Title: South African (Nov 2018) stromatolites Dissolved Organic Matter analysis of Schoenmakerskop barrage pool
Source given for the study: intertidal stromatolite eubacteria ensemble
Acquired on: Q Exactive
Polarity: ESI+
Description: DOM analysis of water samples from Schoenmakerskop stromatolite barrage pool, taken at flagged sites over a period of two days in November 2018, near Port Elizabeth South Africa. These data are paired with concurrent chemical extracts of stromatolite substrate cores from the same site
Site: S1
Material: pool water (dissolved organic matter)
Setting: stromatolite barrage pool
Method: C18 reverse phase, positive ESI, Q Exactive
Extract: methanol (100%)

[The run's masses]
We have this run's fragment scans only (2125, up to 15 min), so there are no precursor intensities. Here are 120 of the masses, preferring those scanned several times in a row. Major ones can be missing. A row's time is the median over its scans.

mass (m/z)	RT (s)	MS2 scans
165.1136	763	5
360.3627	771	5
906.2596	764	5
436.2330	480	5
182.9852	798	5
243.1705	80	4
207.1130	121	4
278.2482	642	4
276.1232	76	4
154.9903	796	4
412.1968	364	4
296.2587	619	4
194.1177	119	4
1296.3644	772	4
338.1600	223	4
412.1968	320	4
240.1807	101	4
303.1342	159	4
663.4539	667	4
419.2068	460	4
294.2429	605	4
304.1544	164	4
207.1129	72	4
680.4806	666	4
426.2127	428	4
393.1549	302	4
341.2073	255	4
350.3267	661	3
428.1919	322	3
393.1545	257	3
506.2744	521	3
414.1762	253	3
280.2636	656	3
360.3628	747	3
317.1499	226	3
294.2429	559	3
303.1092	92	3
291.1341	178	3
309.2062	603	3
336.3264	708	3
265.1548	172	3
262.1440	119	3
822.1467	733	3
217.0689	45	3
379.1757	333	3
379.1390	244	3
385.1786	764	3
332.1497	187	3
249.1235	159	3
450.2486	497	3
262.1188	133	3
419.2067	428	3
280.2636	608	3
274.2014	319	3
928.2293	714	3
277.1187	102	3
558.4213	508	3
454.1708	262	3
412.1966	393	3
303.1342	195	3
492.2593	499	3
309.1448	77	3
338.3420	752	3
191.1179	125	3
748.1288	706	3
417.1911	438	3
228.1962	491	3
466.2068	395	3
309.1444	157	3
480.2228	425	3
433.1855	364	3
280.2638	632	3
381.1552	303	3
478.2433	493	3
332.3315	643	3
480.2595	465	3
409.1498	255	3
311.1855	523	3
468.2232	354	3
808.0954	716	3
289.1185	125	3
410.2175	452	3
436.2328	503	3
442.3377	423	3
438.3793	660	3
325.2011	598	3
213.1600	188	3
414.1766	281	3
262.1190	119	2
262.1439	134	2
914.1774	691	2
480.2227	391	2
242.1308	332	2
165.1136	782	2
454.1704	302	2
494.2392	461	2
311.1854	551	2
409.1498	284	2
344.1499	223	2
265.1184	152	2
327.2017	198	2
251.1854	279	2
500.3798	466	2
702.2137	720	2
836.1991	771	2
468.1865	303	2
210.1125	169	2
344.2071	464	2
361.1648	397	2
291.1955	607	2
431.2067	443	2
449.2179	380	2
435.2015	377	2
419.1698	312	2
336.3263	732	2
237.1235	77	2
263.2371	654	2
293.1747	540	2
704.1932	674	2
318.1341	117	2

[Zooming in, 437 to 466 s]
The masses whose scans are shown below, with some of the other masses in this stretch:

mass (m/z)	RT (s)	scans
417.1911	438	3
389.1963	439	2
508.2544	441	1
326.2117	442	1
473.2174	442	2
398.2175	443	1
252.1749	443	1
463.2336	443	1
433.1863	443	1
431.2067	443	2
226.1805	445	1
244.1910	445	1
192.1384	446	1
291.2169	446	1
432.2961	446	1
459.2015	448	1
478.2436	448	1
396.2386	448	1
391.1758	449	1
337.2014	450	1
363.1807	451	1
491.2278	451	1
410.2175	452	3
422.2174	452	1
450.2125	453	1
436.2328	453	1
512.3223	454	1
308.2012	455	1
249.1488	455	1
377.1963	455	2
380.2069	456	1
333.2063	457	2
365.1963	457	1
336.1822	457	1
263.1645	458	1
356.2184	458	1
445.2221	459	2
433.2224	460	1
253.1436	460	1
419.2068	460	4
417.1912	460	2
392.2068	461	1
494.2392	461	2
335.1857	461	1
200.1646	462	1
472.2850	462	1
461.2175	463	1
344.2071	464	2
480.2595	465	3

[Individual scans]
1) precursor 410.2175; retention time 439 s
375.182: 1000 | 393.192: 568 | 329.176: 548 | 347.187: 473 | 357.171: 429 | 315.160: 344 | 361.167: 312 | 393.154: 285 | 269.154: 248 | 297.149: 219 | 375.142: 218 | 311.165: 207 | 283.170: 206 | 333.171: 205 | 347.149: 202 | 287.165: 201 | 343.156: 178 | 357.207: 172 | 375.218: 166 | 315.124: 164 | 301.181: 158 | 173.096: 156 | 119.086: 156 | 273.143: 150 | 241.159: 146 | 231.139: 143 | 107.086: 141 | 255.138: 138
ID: Likely formula C21H28O7 ([M+NH4]+, ion C21H32NO7+). (p = 0.95).
Fragment ions: 107.086: C8H11+; 119.086: C9H11+; 173.096: C12H13O+; 231.139: C15H19O2+; 241.159: C17H21O+; 269.154: C18H21O2+; 283.170: C19H23O2+; 287.165: C18H23O3+; 297.149: C19H21O3+; 301.181: C19H25O3+; 311.165: C20H23O3+; 315.124: C18H19O5+; 329.176: C20H25O4+; 347.149: C19H23O6+

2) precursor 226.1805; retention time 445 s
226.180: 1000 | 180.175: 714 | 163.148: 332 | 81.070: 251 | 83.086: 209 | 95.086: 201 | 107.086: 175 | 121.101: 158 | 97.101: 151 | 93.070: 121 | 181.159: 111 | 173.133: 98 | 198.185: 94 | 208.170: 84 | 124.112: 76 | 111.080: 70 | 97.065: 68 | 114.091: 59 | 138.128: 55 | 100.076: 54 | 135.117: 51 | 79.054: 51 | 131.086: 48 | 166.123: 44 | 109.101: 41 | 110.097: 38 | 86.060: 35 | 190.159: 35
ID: Level 3: related to the [M+H-H2O]+ ion of Brassylic acid, O=C(O)CCCCCCCCCCCC(=O)O, with +HN -O (-0.9840 Da). (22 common, 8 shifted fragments) That gives C13H24NO2+. Probably O replaced by NH (such as acid to amide); the site is not known. The scaffold is a hypothesis.
Fragment ions: 79.054: C6H7+; 81.070: C6H9+; 83.086: C6H11+; 93.070: C7H9+; 95.086: C7H11+; 97.065: C6H9O+; 97.101: C7H13+; 100.076: C5H10NO+; 107.086: C8H11+; 109.101: C8H13+; 110.097: C7H12N+; 111.080: C7H11O+; 114.091: C6H12NO+; 121.101: C9H13+; 124.112: C8H14N+; 131.086: C10H11+; 135.117: C10H15+ (loss of C3H9NO2); 138.128: C9H16N+ (loss of C4H8O2); 163.148: C12H19+ (loss of CH5NO2); 173.133: C13H17+ (loss of 2 H2O + NH3); 180.175: C12H22N+ (loss of CH2O2); 181.159: C12H21O+ (loss of CH3NO); 190.159: C13H20N+ (loss of 2 H2O); 208.170: C13H22NO+ (loss of H2O); 226.180: C13H24NO2+ (precursor)

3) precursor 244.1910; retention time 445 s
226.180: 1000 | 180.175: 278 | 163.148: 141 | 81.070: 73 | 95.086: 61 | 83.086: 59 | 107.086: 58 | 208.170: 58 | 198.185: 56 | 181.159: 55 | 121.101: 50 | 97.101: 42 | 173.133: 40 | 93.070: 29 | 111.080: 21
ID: Likely formula C13H25NO3 ([M+H]+, ion C13H26NO3+). (p = 0.99). Class: Fatty Acyls.
Fragment ions: 81.070: C6H9+; 83.086: C6H11+; 95.086: C7H11+; 97.101: C7H13+; 107.086: C8H11+; 121.101: C9H13+; 163.148: C12H19+; 173.133: C13H17+; 180.175: C12H22N+ (loss of CH2O2 + H2O); 181.159: C12H21O+ (loss of CH5NO2); 198.185: C12H24NO+ (loss of CH2O2); 208.170: C13H22NO+ (loss of 2 H2O); 226.180: C13H24NO2+ (loss of H2O)
Possible structures for C13H25NO3 [M+H]+ (probability): 0.21 13-amino-13-oxotridecanoic acid, NC(=O)CCCCCCCCCCCC(=O)O (in silico); 0.79 not listed

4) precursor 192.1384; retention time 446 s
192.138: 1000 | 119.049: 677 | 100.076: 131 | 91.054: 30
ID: [M+H]+ of C12H17NO; best candidate, uncertain: DEET, CCN(CC)C(=O)c1cccc(C)c1. (p = 0.61). Class: Benzene and substituted derivatives.
Fragment ions: 91.054: C7H7+; 100.076: C5H10NO+ (loss of C7H8); 119.049: C8H7O+ (loss of C4H11N); 192.138: C12H18NO+ (precursor)
Possible structures for C12H17NO [M+H]+ (probability): 0.61 DEET, CCN(CC)C(=O)c1cccc(C)c1; 0.39 not listed

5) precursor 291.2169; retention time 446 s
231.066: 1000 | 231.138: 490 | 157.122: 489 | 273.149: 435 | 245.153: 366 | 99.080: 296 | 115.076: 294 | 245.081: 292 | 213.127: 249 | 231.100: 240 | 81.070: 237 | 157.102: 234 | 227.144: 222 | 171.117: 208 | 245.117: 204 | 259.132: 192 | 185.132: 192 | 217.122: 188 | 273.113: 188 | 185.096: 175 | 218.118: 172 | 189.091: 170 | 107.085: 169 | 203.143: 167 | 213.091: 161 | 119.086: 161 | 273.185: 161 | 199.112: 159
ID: Best ion formula, uncertain: C15H31O5+. Another ion of the same compound would help confirm this. Some main peaks are unassigned, so the spectrum may be mixed.

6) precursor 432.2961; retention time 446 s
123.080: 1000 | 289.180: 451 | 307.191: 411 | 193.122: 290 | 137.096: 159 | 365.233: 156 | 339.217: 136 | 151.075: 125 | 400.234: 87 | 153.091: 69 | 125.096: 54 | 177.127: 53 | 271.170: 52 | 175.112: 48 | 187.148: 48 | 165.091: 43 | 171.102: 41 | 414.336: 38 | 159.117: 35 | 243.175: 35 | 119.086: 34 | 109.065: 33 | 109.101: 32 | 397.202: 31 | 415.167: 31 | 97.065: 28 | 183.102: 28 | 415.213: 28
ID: Likely formula C22H38O7 ([M+NH4]+, ion C22H42NO7+). (p = 0.82).
Fragment ions: 123.080: C8H11O+; 125.096: C8H13O+; 137.096: C9H13O+; 151.075: C9H11O2+; 153.091: C9H13O2+; 165.091: C10H13O2+; 171.102: C9H15O3+; 175.112: C12H15O+; 177.127: C12H17O+; 187.148: C14H19+; 193.122: C12H17O2+; 339.217: C19H31O5+; 365.233: C21H33O5+
Possible structures for C22H38O7 [M+NH4]+ (probability): 0.11 CCC1OC(=O)C(C)C(=O)C(C)CC(C)(OC)CC(C)C(=O)C(C)C(O)C1(C)O; 0.05 COC1C(C)CC2(CO2)C(=O)C(C)C(O)C(C)C(C)OC(=O)C(C)C(OC)C1C; 0.04 CCC1OC(=O)C(C)C(O)C(C)C2OC3(OC1(C)C(O)C3C)C(C)CC2(C)OC; 0.80 not listed

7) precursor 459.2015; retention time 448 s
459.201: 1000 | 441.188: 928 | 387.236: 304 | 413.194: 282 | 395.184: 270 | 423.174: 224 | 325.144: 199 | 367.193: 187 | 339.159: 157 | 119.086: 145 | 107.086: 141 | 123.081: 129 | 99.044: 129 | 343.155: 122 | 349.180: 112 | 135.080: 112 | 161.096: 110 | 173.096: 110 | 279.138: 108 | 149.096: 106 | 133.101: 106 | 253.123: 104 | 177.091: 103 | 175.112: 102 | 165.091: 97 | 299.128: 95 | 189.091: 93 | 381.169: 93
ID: Best ion formula, uncertain: C25H31O8+. (p = 0.82).
Fragment ions: 99.044: C5H7O2+; 107.086: C8H11+; 119.086: C9H11+; 123.081: C8H11O+; 133.101: C10H13+; 135.080: C9H11O+; 149.096: C10H13O+; 161.096: C11H13O+; 165.091: C10H13O2+; 173.096: C12H13O+; 175.112: C12H15O+; 177.091: C11H13O2+; 189.091: C12H13O2+; 253.123: C17H17O2+; 279.138: C19H19O2+; 299.128: C18H19O4+; 325.144: C20H21O4+; 339.159: C21H23O4+; 343.155: C20H23O5+; 349.180: C23H25O3+; 381.169: C23H25O5+ (loss of C2H6O3); 459.201: C25H31O8+ (precursor)

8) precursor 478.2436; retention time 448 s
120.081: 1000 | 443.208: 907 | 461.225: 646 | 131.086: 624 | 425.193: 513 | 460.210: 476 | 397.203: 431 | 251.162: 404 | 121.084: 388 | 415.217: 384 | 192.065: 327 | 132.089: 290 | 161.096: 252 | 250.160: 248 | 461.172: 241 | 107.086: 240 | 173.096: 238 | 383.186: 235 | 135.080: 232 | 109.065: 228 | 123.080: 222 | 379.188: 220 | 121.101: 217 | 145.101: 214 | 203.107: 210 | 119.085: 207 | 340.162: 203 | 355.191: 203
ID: The ion is C25H36NO8+. This scan alone may not settle the call. (p = 0.95).
Fragment ions: 107.086: C8H11+; 109.065: C7H9O+; 119.085: C9H11+; 121.101: C9H13+; 123.080: C8H11O+; 131.086: C10H11+; 135.080: C9H11O+; 145.101: C11H13+; 161.096: C11H13O+; 173.096: C12H13O+; 192.065: C10H10NO3+; 203.107: C13H15O2+; 250.160: C18H20N+; 355.191: C22H27O4+; 383.186: C23H27O5+; 460.210: C25H32O8+•

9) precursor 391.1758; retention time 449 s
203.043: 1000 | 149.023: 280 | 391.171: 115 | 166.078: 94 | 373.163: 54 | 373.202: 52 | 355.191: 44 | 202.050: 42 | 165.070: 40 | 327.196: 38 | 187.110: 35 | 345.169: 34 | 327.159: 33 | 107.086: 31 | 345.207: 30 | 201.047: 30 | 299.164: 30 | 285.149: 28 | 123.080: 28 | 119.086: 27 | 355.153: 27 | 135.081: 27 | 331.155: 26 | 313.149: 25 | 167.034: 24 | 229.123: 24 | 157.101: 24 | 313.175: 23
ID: The ion is C21H27O7+. This scan alone may not settle the call. Some main peaks are unassigned, so the spectrum may be mixed.

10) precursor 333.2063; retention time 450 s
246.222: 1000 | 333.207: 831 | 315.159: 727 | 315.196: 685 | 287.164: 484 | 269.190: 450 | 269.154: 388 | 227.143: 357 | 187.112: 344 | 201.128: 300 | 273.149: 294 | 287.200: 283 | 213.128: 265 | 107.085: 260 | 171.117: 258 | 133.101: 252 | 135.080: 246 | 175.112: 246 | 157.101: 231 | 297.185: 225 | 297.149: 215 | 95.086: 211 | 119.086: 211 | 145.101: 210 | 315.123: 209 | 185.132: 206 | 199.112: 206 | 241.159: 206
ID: Likely formula C20H28O4 ([M+H]+, ion C20H29O4+). (p = 0.85).
Fragment ions: 95.086: C7H11+; 107.085: C8H11+; 119.086: C9H11+; 133.101: C10H13+; 135.080: C9H11O+; 145.101: C11H13+; 157.101: C12H13+; 171.117: C13H15+; 175.112: C12H15O+; 185.132: C14H17+; 187.112: C13H15O+; 199.112: C14H15O+; 201.128: C14H17O+; 213.128: C15H17O+; 227.143: C16H19O+; 241.159: C17H21O+ (loss of C3H8O3); 269.154: C18H21O2+; 269.190: C19H25O+ (loss of CH2O2 + H2O); 273.149: C17H21O3+ (loss of C3H8O); 287.164: C18H23O3+ (loss of C2H6O); 287.200: C19H27O2+ (loss of CH2O2); 297.185: C20H25O2+ (loss of 2 H2O); 315.196: C20H27O3+ (loss of H2O); 333.207: C20H29O4+ (precursor)

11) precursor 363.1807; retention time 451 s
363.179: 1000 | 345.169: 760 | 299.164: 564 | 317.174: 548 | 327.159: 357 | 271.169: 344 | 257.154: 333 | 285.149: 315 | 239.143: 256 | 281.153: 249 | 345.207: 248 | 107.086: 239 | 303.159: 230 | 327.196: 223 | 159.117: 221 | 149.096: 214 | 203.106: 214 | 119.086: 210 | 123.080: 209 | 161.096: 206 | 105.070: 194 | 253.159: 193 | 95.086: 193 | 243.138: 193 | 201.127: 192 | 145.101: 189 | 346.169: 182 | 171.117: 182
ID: Likely formula C20H26O6 ([M+H]+, ion C20H27O6+). (p = 0.91).
Fragment ions: 95.086: C7H11+; 105.070: C8H9+; 107.086: C8H11+; 119.086: C9H11+; 123.080: C8H11O+; 145.101: C11H13+; 149.096: C10H13O+; 159.117: C12H15+; 161.096: C11H13O+; 171.117: C13H15+; 201.127: C14H17O+; 203.106: C13H15O2+; 239.143: C17H19O+; 243.138: C16H19O2+; 253.159: C18H21O+; 257.154: C17H21O2+; 271.169: C18H23O2+ (loss of C2H4O4); 281.153: C19H21O2+; 285.149: C18H21O3+ (loss of C2H6O3); 299.164: C19H23O3+ (loss of CH2O2 + H2O); 303.159: C18H23O4+ (loss of C2H4O2); 317.174: C19H25O4+ (loss of CH2O2); 327.159: C20H23O4+ (loss of 2 H2O); 345.169: C20H25O5+ (loss of H2O); 363.179: C20H27O6+ (precursor)

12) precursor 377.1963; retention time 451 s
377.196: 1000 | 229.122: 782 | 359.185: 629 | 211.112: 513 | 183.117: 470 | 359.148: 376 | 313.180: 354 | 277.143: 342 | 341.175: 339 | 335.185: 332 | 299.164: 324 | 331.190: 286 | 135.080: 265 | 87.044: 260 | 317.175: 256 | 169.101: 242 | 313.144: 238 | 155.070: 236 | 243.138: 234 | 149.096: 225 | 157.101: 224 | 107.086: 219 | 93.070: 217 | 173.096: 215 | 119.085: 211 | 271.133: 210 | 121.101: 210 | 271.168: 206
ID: The ion is C21H29O6+. (p = 1.00).
Fragment ions: 87.044: C4H7O2+; 93.070: C7H9+; 107.086: C8H11+; 119.085: C9H11+; 121.101: C9H13+; 135.080: C9H11O+; 149.096: C10H13O+; 155.070: C8H11O3+; 157.101: C12H13+; 169.101: C13H13+; 173.096: C12H13O+; 183.117: C14H15+; 211.112: C15H15O+; 229.122: C15H17O2+; 243.138: C16H19O2+; 271.133: C17H19O3+; 277.143: C16H21O4+; 299.164: C19H23O3+ (loss of C2H6O3); 313.144: C19H21O4+; 313.180: C20H25O3+ (loss of CH2O2 + H2O); 317.175: C19H25O4+ (loss of C2H4O2); 331.190: C20H27O4+ (loss of CH2O2); 335.185: C19H27O5+ (loss of C2H2O); 341.175: C21H25O4+ (loss of 2 H2O); 359.185: C21H27O5+ (loss of H2O); 377.196: C21H29O6+ (precursor)

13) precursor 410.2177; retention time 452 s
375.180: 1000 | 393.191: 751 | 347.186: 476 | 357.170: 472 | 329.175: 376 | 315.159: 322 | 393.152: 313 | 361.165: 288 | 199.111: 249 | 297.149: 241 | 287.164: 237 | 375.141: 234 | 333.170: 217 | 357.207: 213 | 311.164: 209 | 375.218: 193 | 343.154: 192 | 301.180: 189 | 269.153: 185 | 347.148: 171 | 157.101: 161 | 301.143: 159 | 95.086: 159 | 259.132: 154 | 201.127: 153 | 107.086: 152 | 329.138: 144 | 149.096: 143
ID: Likely formula C21H28O7 ([M+NH4]+, ion C21H32NO7+). (p = 0.94).
Fragment ions: 95.086: C7H11+; 107.086: C8H11+; 149.096: C10H13O+; 157.101: C12H13+; 199.111: C14H15O+; 201.127: C14H17O+; 259.132: C16H19O3+; 269.153: C18H21O2+; 287.164: C18H23O3+; 297.149: C19H21O3+; 301.143: C18H21O4+; 301.180: C19H25O3+; 311.164: C20H23O3+; 315.159: C19H23O4+; 329.138: C19H21O5+; 329.175: C20H25O4+; 333.170: C19H25O5+ (loss of C2H7NO2); 343.154: C20H23O5+; 347.148: C19H23O6+; 347.186: C20H27O5+ (loss of CH5NO2); 357.170: C21H25O5+ (loss of 2 H2O + NH3); 361.165: C20H25O6+; 375.180: C21H27O6+ (loss of H2O + NH3); 393.191: C21H29O7+ (loss of NH3)

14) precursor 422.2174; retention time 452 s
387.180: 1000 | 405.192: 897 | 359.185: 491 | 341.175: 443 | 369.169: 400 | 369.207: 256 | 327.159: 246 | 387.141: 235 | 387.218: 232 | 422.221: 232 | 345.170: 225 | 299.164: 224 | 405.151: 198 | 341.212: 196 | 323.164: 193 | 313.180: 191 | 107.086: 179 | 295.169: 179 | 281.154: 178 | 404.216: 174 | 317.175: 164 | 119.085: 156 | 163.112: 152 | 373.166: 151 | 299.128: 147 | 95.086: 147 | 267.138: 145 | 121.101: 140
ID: Likely formula C22H28O7 ([M+NH4]+, ion C22H32NO7+). (p = 0.94).
Fragment ions: 95.086: C7H11+; 107.086: C8H11+; 119.085: C9H11+; 121.101: C9H13+; 163.112: C11H15O+; 281.154: C19H21O2+; 295.169: C20H23O2+; 299.164: C19H23O3+; 313.180: C20H25O3+; 317.175: C19H25O4+; 323.164: C21H23O3+; 327.159: C20H23O4+; 341.175: C21H25O4+; 345.170: C20H25O5+ (loss of C2H7NO2); 359.185: C21H27O5+ (loss of CH5NO2); 369.169: C22H25O5+ (loss of 2 H2O + NH3); 387.180: C22H27O6+ (loss of H2O + NH3); 405.192: C22H29O7+ (loss of NH3); 422.221: C22H32NO7+ (precursor)

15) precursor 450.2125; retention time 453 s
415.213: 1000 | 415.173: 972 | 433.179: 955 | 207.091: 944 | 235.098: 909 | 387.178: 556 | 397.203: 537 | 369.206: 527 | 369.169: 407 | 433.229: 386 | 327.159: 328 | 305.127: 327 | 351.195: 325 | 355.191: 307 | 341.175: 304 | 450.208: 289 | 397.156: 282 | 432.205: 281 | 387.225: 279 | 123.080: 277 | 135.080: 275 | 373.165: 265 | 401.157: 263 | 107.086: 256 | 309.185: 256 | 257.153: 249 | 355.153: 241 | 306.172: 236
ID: Best ion formula, uncertain: C23H32NO8+.

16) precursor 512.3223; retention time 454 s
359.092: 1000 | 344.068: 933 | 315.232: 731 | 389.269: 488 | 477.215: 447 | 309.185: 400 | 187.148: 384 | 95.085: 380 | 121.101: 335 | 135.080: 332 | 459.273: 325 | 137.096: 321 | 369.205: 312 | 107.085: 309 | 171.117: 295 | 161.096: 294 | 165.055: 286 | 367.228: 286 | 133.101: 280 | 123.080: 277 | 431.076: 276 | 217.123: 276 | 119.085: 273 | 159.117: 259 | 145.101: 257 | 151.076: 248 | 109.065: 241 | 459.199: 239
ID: By mass alone: 171.117 C13H15+, 159.117 C12H15+, 145.101 C11H13+, 137.096 C9H13O+, 135.080 C9H11O+, 133.101 C10H13+, 123.080 C8H11O+, 121.101 C9H13+, 119.085 C9H11+, 109.065 C7H9O+, 107.085 C8H11+, 95.085 C7H11+.

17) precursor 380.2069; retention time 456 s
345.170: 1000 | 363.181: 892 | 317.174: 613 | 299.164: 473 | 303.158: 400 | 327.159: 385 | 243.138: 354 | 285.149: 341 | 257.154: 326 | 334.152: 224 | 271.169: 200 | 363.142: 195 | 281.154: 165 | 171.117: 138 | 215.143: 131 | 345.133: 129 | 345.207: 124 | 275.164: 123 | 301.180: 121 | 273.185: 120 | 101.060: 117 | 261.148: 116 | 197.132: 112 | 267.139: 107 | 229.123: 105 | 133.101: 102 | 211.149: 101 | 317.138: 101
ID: Likely formula C20H26O6 ([M+NH4]+, ion C20H30NO6+). (p = 0.96).
Fragment ions: 101.060: C5H9O2+; 133.101: C10H13+; 171.117: C13H15+; 197.132: C15H17+; 211.149: C16H19+; 215.143: C15H19O+; 229.123: C15H17O2+; 243.138: C16H19O2+; 257.154: C17H21O2+; 261.148: C16H21O3+; 267.139: C18H19O2+; 271.169: C18H23O2+; 273.185: C18H25O2+; 275.164: C17H23O3+; 281.154: C19H21O2+; 285.149: C18H21O3+; 299.164: C19H23O3+; 301.180: C19H25O3+ (loss of CH5NO3); 303.158: C18H23O4+ (loss of C2H7NO2); 317.138: C18H21O5+; 317.174: C19H25O4+ (loss of CH5NO2); 327.159: C20H23O4+ (loss of 2 H2O + NH3); 345.170: C20H25O5+ (loss of H2O + NH3); 363.181: C20H27O6+ (loss of NH3)

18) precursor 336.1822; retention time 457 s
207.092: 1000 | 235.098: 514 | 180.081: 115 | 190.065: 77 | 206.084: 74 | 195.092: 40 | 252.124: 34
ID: Likely N-[[4-[2-(2H-tetrazol-5-yl)phenyl]phenyl]methyl]pentanamide, CCCCC(=O)NCc1ccc(-c2ccccc2-c2nn[nH]n2)cc1 (C19H21N5O, [M+H]+). (p = 0.74). Class: Benzene and substituted derivatives.
Fragment ions: 180.081: C13H10N+; 190.065: C14H8N+; 207.092: C14H11N2+; 235.098: C14H11N4+
Possible structures for C19H21N5O [M+H]+ (probability): 0.74 N-[[4-[2-(2H-tetrazol-5-yl)phenyl]phenyl]methyl]pentanamide, CCCCC(=O)NCc1ccc(-c2ccccc2-c2nn[nH]n2)cc1; 0.26 not listed

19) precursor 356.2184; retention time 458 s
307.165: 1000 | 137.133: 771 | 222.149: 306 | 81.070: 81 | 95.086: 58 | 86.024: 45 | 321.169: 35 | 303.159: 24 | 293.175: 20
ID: Candidate ion formulas, none certain: C17H30N3O5+ 0.70. If right, neutral C17H29N3O5, [M+H]+. Under C17H30N3O5+: peaks explained: 307.165 C16H23N2O4+, 222.149 C13H20NO2+, 137.133 C10H17+, 95.086 C7H11+, 86.024 C3H4NO2+, 81.070 C6H9+.

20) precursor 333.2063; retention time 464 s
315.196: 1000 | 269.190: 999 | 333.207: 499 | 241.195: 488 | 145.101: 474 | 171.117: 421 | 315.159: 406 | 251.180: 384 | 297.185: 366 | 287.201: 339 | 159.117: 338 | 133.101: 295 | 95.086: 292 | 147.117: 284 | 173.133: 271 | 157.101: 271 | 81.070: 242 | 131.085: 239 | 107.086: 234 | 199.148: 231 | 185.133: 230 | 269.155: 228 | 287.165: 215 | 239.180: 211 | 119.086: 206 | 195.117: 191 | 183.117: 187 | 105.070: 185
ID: The ion is C20H29O4+. (p = 1.00).
Fragment ions: 81.070: C6H9+; 95.086: C7H11+; 105.070: C8H9+; 107.086: C8H11+; 119.086: C9H11+; 131.085: C10H11+; 133.101: C10H13+; 145.101: C11H13+; 147.117: C11H15+; 157.101: C12H13+; 159.117: C12H15+; 171.117: C13H15+; 173.133: C13H17+; 183.117: C14H15+; 185.133: C14H17+; 199.148: C15H19+; 239.180: C18H23+ (loss of C2H6O4); 241.195: C18H25+ (loss of C2H4O4); 251.180: C19H23+; 269.155: C18H21O2+; 269.190: C19H25O+ (loss of CH2O2 + H2O); 287.165: C18H23O3+ (loss of C2H6O); 287.201: C19H27O2+ (loss of CH2O2); 297.185: C20H25O2+ (loss of 2 H2O); 315.196: C20H27O3+ (loss of H2O); 333.207: C20H29O4+ (precursor)

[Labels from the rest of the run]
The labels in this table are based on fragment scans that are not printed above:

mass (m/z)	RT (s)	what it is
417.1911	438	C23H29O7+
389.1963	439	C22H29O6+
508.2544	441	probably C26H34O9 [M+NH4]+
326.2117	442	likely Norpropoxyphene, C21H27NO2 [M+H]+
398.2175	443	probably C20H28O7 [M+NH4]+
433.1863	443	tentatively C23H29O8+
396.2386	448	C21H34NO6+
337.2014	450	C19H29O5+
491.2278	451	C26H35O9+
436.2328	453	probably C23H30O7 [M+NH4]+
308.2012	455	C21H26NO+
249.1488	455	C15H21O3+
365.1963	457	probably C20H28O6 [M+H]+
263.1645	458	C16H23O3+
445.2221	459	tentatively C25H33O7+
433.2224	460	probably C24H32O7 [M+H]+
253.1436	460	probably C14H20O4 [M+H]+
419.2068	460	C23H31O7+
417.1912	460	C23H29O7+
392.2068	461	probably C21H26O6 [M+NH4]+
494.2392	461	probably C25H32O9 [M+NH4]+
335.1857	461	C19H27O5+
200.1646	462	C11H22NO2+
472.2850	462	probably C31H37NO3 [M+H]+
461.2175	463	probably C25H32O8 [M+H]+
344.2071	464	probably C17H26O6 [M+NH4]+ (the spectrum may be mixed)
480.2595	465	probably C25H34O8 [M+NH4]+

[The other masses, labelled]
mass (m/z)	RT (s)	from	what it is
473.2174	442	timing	probably [M+H-H2O]+ of the molecule that gives 508.2544 (C26H34O9)
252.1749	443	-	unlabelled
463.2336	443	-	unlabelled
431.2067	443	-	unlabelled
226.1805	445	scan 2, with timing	probably [M+H-H2O]+ of the molecule that gives 244.1910 (C13H25NO3)
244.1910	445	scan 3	probably C13H25NO3 [M+H]+
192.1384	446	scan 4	tentatively DEET, C12H17NO [M+H]+
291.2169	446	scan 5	tentatively C15H31O5+ (the spectrum may be mixed)
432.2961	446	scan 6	probably C22H38O7 [M+NH4]+
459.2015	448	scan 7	tentatively C25H31O8+
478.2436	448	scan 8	probably C25H36NO8+
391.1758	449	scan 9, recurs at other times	probably C21H27O7+ (the spectrum may be mixed) (perhaps background, or a peak's tail)
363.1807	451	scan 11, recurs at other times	probably C20H26O6 [M+H]+ (perhaps background, or a peak's tail)
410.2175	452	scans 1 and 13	probably C21H28O7 [M+NH4]+
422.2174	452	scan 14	probably C22H28O7 [M+NH4]+
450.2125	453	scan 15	tentatively C23H32NO8+
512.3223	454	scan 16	unlabelled
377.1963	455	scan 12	C21H29O6+
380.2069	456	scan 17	probably C20H26O6 [M+NH4]+
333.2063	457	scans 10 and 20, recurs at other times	probably C20H28O4 [M+H]+ (perhaps background, or a peak's tail)
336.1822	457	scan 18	likely N-[[4-[2-(2H-tetrazol-5-yl)phenyl]phenyl]methyl]pentanamide, C19H21N5O [M+H]+
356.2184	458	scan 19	unlabelled

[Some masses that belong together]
- At 441 s, 2 masses probably come from one molecule, C26H34O9: 508.2544 [M+NH4]+ and 473.2174 [M+H-H2O]+.
- At 445 s, 2 masses probably come from one molecule, C13H25NO3: 244.1910 [M+H]+ and 226.1805 [M+H-H2O]+.